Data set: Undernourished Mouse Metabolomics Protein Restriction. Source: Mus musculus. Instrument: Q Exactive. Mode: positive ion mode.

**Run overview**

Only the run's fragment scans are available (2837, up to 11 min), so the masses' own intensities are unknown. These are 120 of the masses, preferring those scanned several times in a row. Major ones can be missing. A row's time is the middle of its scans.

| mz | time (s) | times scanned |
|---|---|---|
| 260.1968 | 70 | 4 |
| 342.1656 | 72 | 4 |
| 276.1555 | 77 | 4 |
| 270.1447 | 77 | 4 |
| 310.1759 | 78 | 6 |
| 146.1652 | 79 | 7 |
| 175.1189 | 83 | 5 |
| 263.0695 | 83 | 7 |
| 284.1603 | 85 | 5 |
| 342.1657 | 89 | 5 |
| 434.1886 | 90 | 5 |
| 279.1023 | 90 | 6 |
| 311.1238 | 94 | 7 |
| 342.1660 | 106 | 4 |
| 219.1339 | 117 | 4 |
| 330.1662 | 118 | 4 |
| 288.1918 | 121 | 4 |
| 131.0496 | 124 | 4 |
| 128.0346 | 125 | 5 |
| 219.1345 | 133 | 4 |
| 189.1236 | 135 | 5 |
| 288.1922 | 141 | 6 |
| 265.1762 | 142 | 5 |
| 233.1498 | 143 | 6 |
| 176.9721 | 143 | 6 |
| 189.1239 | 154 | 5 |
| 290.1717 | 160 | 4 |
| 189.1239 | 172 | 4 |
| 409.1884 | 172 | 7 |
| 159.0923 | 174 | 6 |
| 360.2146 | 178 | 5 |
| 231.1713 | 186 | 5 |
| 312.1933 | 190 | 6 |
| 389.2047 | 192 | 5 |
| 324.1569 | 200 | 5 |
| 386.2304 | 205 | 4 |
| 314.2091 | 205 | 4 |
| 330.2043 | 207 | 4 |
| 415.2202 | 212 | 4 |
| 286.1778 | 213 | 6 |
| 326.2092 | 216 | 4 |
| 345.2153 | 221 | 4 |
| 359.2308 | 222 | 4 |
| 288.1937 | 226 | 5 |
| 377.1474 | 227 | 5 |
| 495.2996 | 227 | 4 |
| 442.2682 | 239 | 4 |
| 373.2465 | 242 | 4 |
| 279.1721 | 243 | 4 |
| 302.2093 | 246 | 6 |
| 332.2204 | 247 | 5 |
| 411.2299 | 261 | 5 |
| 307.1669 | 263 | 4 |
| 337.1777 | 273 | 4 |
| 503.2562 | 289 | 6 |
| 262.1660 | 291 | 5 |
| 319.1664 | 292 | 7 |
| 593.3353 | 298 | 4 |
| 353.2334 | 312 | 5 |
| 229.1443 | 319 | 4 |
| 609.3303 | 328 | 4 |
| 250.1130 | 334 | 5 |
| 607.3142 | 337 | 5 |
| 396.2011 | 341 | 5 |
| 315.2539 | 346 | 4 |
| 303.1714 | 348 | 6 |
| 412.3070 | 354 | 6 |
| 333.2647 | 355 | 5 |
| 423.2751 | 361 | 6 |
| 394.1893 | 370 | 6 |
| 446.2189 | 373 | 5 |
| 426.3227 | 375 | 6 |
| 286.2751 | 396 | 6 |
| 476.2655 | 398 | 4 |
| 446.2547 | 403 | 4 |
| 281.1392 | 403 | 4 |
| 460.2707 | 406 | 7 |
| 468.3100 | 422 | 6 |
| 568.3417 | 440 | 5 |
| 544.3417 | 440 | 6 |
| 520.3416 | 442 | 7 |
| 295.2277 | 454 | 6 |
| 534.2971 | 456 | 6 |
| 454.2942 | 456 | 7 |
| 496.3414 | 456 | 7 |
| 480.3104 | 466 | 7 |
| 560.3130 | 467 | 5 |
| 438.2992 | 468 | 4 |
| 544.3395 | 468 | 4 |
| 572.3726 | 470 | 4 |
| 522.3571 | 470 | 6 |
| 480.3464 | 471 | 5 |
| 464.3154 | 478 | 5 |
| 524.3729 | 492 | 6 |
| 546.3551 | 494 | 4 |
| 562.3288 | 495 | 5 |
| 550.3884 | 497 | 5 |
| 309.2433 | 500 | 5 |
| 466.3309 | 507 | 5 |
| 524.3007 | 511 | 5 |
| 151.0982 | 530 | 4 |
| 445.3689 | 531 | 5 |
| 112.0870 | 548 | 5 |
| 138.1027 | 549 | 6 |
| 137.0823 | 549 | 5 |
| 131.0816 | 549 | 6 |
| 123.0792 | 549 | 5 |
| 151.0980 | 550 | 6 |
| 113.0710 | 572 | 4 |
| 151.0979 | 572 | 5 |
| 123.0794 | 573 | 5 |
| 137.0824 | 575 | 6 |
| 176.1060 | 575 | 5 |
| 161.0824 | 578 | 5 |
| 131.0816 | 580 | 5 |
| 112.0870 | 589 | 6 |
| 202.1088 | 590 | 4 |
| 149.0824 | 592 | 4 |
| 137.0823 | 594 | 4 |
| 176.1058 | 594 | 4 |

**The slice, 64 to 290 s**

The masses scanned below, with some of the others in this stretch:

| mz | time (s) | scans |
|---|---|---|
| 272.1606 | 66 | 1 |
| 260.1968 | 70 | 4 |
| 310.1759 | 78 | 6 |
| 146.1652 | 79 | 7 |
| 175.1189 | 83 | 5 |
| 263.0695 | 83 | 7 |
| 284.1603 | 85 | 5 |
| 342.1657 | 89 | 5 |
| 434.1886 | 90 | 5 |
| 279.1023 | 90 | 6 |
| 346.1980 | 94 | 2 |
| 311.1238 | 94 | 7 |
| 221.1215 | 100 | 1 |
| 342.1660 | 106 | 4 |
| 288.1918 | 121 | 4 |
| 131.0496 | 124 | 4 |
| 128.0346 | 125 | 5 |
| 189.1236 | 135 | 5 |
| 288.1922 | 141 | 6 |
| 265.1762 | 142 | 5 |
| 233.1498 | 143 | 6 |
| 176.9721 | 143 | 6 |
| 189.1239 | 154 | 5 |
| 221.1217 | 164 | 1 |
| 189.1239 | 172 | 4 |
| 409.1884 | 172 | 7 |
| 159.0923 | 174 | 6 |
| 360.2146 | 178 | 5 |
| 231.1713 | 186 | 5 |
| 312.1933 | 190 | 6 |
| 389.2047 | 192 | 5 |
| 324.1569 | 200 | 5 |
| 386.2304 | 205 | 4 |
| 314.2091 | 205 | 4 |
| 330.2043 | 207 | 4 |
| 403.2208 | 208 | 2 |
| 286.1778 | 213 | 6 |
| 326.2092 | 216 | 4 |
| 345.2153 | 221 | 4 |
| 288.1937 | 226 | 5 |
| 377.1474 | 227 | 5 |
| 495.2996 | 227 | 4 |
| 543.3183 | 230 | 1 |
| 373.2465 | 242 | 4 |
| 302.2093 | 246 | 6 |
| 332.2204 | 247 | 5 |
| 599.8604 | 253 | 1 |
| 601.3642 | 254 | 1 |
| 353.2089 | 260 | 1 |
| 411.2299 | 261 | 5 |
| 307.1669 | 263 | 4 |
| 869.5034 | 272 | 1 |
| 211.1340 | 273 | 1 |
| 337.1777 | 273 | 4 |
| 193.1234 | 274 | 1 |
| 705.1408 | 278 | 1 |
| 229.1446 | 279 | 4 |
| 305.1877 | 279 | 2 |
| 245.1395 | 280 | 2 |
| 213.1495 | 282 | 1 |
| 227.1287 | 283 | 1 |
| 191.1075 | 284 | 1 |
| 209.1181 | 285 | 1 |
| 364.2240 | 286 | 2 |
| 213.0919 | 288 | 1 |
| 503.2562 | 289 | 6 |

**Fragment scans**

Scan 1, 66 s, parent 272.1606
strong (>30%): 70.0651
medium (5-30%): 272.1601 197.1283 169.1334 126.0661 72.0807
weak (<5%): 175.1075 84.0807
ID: Neutral losses: C2H5NO2 to 197.1283. Fragment formulas: 169.1334 C9H17N2O+, 70.0651 C4H8N+. [M+H]+ of C12H21N3O4; probably Pro-Val-Gly, CC(C)C(NC(=O)C1CCCN1)C(=O)NCC(=O)O or a near isomer. Likely class: Carboxylic acids and derivatives.

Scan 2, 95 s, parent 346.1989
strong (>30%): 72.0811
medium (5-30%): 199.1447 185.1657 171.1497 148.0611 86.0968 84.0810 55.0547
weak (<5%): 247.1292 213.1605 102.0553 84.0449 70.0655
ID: Fragments: 199.1447 C10H19N2O2+, 171.1497 C9H19N2O+, 72.0811 C4H10N+. [M+H]+ of C15H27N3O6; a weak lead is Val-Val-Glu, CC(C)C(N)C(=O)NC(C(=O)NC(CCC(=O)O)C(=O)O)C(C)C or something close to it.
Chance of each structure for C15H27N3O6 [M+H]+:
Val-Val-Glu, CC(C)C(N)C(=O)NC(C(=O)NC(CCC(=O)O)C(=O)O)C(C)C: 0.42
Val-Glu-Val, CC(C)C(N)C(=O)NC(CCC(=O)O)C(=O)NC(C(=O)O)C(C)C: 0.03
other: 0.55

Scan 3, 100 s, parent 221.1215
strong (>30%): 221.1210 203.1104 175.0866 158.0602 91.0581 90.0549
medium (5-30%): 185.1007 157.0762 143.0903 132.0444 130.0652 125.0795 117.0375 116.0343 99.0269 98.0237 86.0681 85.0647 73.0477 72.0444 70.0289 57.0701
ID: Neutral losses: H2O to 203.1104, 2 H2O to 185.1007. Composition C9H18NO5+; not identified further. The selected precursor is its M+1 isotope peak.

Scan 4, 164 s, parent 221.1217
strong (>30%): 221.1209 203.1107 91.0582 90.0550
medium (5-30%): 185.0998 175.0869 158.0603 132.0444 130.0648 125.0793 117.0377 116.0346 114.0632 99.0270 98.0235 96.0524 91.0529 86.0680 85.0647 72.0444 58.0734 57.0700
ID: Neutral losses: H2O to 203.1107, 2 H2O to 185.0998. Composition C9H18NO5+; not identified further. The selected precursor is its M+1 isotope peak.

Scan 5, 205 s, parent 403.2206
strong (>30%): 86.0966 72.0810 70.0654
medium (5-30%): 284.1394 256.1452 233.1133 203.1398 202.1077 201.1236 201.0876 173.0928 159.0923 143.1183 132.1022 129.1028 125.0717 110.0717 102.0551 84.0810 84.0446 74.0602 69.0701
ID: Fragment formulas: 129.1028 C6H13N2O+, 86.0966 C5H12N+, 72.0810 C4H10N+, 70.0654 C4H8N+. Likely formula C17H30N4O7 ([M+H]+, ion C17H31N4O7+).

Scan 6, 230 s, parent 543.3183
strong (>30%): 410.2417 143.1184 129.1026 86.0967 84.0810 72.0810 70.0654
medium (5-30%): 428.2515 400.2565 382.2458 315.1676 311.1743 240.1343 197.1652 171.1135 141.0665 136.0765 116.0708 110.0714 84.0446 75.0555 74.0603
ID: By mass alone: 143.1184 C7H15N2O+, 86.0967 C5H12N+, 84.0810 C5H10N+, 72.0810 C4H10N+, 70.0654 C4H8N+. Often a marker: 86.0967 (leucine or isoleucine immonium), 84.0810 (lysine or pipecolate immonium), 70.0654 (proline immonium); isomers are possible. Formula: undetermined. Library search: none.

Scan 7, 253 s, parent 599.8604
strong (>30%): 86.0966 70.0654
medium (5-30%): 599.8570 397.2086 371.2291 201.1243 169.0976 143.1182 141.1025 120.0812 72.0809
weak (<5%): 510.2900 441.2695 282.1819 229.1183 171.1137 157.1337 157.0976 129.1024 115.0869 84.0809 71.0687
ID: By mass alone: 120.0812 C8H10N+, 86.0966 C5H12N+, 72.0809 C4H10N+, 70.0654 C4H8N+. Often a marker: 120.0812 (phenylalanine immonium), 86.0966 (leucine or isoleucine immonium), 70.0654 (proline immonium); isomers are possible. Formula: undetermined. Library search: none.

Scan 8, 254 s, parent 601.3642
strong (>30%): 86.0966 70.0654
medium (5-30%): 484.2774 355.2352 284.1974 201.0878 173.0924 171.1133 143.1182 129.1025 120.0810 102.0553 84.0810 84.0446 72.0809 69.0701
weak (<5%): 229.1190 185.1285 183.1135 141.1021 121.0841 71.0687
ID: By mass alone: 120.0810 C8H10N+, 86.0966 C5H12N+, 84.0810 C5H10N+, 72.0809 C4H10N+, 70.0654 C4H8N+. Often a marker: 86.0966 (leucine or isoleucine immonium), 70.0654 (proline immonium); isomers are possible. Formula: undetermined. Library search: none.

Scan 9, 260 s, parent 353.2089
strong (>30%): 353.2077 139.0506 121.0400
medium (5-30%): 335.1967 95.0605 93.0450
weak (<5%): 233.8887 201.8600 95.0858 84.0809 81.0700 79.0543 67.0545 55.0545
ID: Assigned ions: 139.0506 C6H7N2O2+, 121.0400 C6H5N2O+. Tentative composition C18H29N2O5+.

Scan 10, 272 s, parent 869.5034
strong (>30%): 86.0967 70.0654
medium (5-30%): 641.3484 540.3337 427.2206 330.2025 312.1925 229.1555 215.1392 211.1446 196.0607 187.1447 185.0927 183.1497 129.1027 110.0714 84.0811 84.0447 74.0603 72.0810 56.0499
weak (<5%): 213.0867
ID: By mass alone: 129.1027 C6H13N2O+, 86.0967 C5H12N+, 84.0811 C5H10N+, 74.0603 C3H8NO+, 70.0654 C4H8N+. Often a marker: 86.0967 (leucine or isoleucine immonium), 70.0654 (proline immonium); isomers are possible. Formula: undetermined. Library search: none.

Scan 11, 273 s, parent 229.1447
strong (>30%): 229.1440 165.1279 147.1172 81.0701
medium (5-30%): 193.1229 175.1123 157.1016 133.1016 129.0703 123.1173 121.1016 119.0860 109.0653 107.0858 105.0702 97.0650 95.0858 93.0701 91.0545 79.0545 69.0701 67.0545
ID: Assigned ions: 165.1279 C11H17O+, 147.1172 C11H15+, 105.0702 C8H9+, 81.0701 C6H9+. Lipid FA 12:2;O2 (C12H20O4, [M+H]+), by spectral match. Only the carbons, unsaturation and extra oxygens of the chain are known. Class: fatty acid.

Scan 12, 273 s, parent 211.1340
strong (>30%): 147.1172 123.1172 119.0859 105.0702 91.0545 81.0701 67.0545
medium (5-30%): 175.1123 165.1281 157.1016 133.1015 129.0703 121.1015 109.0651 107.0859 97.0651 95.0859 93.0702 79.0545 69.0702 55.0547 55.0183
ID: Fragment formulas: 147.1172 C11H15+, 119.0859 C9H11+, 81.0701 C6H9+. Composition C12H19O3+; not identified further. May be an in-source fragment.

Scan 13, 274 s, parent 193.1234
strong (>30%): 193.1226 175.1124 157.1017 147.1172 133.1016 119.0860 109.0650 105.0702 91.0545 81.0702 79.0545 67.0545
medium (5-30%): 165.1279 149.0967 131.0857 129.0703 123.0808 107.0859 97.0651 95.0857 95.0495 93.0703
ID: Comes out with scan 11, and the two masses fit one molecule, C12H20O4, as [M+H]+ there and [M+H-2H2O]+ here. That would make the ion C12H17O2+.

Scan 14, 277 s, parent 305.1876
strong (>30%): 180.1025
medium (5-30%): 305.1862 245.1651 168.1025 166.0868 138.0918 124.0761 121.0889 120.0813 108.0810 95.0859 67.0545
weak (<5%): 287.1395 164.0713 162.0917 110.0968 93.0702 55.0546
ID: Assigned product ions: 245.1651 C15H21N2O+, 180.1025 C10H14NO2+, 166.0868 C9H12NO2+, 138.0918 C8H12NO+, 124.0761 C7H10NO+, 95.0859 C7H11+. Composition C17H25N2O3+; not identified further.

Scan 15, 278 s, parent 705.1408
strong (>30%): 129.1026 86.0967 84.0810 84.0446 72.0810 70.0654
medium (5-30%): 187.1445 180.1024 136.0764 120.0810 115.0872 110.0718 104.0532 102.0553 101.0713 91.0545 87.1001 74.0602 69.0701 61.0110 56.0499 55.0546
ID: By mass alone: 129.1026 C6H13N2O+, 86.0967 C5H12N+, 84.0810 C5H10N+, 84.0446 C4H6NO+, 70.0654 C4H8N+. Often a marker: 86.0967 (leucine or isoleucine immonium), 84.0810 (lysine or pipecolate immonium), 84.0446 (glutamate or glutamine fragment); isomers are possible. Formula: undetermined. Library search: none.

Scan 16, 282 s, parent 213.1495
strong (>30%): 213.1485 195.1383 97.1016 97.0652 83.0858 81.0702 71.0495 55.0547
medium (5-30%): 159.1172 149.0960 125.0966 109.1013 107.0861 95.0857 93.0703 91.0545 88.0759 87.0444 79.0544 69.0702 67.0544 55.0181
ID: Fragment formulas: 97.1016 C7H13+, 97.0652 C6H9O+, 71.0495 C4H7O+, 55.0547 C4H7+. Composition C12H21O3+; not identified further.

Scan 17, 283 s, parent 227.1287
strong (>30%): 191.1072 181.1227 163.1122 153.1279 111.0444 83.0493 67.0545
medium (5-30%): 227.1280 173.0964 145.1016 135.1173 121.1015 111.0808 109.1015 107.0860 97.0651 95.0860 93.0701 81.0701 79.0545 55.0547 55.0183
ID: Fragments: 181.1227 C11H17O2+, 111.0444 C6H7O2+, 83.0493 C5H7O+. Composition C12H19O4+; not identified further. May be an in-source fragment.

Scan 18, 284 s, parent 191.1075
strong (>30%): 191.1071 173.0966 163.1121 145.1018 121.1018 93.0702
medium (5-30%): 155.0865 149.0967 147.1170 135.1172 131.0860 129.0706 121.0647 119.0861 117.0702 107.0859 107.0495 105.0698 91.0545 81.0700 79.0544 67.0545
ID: Assigned ions: 173.0966 C12H13O+, 163.1121 C11H15O+, 145.1018 C11H13+, 131.0860 C10H11+, 121.1018 C9H13+, 93.0702 C7H9+. Composition C12H15O2+; not identified further.

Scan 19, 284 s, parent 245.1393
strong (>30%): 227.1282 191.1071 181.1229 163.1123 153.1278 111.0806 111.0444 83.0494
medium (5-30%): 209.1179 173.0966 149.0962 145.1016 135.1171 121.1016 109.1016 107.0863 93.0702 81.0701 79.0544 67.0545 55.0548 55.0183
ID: Assigned product ions: 227.1282 C12H19O4+, 191.1071 C12H15O2+, 181.1229 C11H17O2+, 163.1123 C11H15O+, 111.0444 C6H7O2+, 83.0494 C5H7O+. Likely formula C12H20O5 ([M+H]+, ion C12H21O5+).
Chance of each structure for C12H20O5 [M+H]+:
4-Oxododecanedioic acid, O=C(O)CCCCCCCC(=O)CCC(=O)O: 0.18
other: 0.82

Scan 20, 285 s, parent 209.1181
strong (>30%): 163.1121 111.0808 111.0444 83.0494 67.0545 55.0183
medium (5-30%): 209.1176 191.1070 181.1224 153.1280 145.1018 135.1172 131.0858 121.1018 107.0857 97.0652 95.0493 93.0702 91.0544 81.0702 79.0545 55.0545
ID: Elutes with scan 19, and together they fit one molecule, C12H20O5, as [M+H]+ there and [M+H-2H2O]+ here. The ion is then C12H17O3+.

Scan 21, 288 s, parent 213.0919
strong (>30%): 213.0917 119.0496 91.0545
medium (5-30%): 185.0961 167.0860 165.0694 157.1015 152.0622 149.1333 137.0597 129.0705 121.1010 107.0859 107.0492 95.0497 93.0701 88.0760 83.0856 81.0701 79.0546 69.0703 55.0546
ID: Assigned ions: 119.0496 C8H7O+, 91.0545 C7H7+. Composition C14H13O2+; not identified further.

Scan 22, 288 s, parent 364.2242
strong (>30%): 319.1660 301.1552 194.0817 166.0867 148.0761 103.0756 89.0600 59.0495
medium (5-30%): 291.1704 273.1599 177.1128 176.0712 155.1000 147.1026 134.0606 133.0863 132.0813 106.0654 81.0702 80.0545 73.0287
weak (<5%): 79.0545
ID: Neutral losses: C2H7N to 319.1660, C3H9NO2 to 273.1599. Tentative composition C19H30N3O4+. This spectrum alone may not be enough to confirm it.

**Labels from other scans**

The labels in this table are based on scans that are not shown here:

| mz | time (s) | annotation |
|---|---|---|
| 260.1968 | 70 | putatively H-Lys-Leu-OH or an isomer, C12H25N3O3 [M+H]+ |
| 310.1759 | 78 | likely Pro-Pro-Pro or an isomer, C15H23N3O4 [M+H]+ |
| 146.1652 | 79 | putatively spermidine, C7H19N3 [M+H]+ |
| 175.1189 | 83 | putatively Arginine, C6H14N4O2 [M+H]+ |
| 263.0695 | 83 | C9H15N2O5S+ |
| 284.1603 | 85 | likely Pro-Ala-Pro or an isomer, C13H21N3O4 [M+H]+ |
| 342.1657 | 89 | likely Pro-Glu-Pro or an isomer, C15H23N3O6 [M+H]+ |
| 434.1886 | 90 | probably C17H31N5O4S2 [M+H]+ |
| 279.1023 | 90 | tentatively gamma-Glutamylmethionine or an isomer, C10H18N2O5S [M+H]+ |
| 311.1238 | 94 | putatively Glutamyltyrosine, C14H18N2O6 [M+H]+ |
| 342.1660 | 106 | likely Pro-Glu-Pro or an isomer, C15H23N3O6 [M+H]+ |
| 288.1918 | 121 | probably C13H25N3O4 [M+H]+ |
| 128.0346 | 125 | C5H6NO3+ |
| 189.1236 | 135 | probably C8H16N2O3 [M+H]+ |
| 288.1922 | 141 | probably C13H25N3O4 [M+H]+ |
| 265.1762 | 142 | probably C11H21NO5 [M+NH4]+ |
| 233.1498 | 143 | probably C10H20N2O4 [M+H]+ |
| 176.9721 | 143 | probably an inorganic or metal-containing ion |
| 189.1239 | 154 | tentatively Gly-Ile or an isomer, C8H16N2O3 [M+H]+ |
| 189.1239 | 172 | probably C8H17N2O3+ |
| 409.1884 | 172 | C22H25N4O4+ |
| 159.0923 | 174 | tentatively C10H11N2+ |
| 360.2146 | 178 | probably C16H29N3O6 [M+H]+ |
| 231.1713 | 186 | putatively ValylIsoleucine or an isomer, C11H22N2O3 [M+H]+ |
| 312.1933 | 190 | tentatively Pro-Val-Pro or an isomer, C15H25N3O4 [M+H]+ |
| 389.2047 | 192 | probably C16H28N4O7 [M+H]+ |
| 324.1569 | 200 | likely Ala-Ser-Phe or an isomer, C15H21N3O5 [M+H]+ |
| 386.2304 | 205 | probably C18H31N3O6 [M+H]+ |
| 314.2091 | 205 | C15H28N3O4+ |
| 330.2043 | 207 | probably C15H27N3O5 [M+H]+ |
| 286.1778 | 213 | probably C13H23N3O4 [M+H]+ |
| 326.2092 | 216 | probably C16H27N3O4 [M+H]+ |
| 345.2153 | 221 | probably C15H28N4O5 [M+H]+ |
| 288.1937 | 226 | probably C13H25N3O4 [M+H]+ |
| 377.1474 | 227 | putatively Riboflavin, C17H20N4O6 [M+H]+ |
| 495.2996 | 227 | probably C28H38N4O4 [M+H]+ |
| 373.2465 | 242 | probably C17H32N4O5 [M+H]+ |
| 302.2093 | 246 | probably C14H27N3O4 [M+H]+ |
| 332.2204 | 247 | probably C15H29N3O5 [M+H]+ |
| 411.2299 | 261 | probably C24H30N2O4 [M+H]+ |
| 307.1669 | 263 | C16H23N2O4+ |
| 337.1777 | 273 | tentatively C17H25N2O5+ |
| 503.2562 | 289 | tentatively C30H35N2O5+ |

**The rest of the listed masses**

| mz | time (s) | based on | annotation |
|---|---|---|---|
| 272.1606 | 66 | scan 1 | likely Pro-Val-Gly or an isomer, C12H21N3O4 [M+H]+ |
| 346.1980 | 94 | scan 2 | tentatively Val-Val-Glu or an isomer, C15H27N3O6 [M+H]+ |
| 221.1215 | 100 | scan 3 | perhaps an isotope peak of C9H18NO5+ |
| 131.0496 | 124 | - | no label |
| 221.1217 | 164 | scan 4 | perhaps an isotope peak of C9H18NO5+ |
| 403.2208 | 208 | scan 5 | probably C17H30N4O7 [M+H]+ |
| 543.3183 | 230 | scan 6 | no label |
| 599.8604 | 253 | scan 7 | no label |
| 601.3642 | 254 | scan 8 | no label |
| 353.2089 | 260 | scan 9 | tentatively C18H29N2O5+ |
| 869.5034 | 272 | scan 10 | no label |
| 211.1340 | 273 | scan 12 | C12H19O3+ |
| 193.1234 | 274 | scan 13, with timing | probably [M+H-2H2O]+ of the molecule that gives 229.1446 (putatively FA 12:2;O2) |
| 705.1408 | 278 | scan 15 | no label |
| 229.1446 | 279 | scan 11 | putatively FA 12:2;O2, C12H20O4 [M+H]+ |
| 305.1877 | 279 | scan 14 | C17H25N2O3+ |
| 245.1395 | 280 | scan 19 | probably C12H20O5 [M+H]+ |
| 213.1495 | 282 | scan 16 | C12H21O3+ |
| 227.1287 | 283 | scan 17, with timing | probably [M+H-H2O]+ of the molecule that gives 245.1395 (C12H20O5) |
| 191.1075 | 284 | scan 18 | C12H15O2+ |
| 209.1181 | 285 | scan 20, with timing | probably [M+H-2H2O]+ of the molecule that gives 245.1395 (C12H20O5) |
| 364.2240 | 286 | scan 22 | tentatively C19H30N3O4+ |
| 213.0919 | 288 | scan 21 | C14H13O2+ |

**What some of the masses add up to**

- At 279 s, 2 masses probably come from one molecule, putatively FA 12:2;O2 (C12H20O4): 229.1446 [M+H]+ and 193.1234 [M+H-2H2O]+.
- At 280 s, 3 masses probably come from one molecule, C12H20O5: 245.1395 [M+H]+, 227.1287 [M+H-H2O]+ and 209.1181 [M+H-2H2O]+.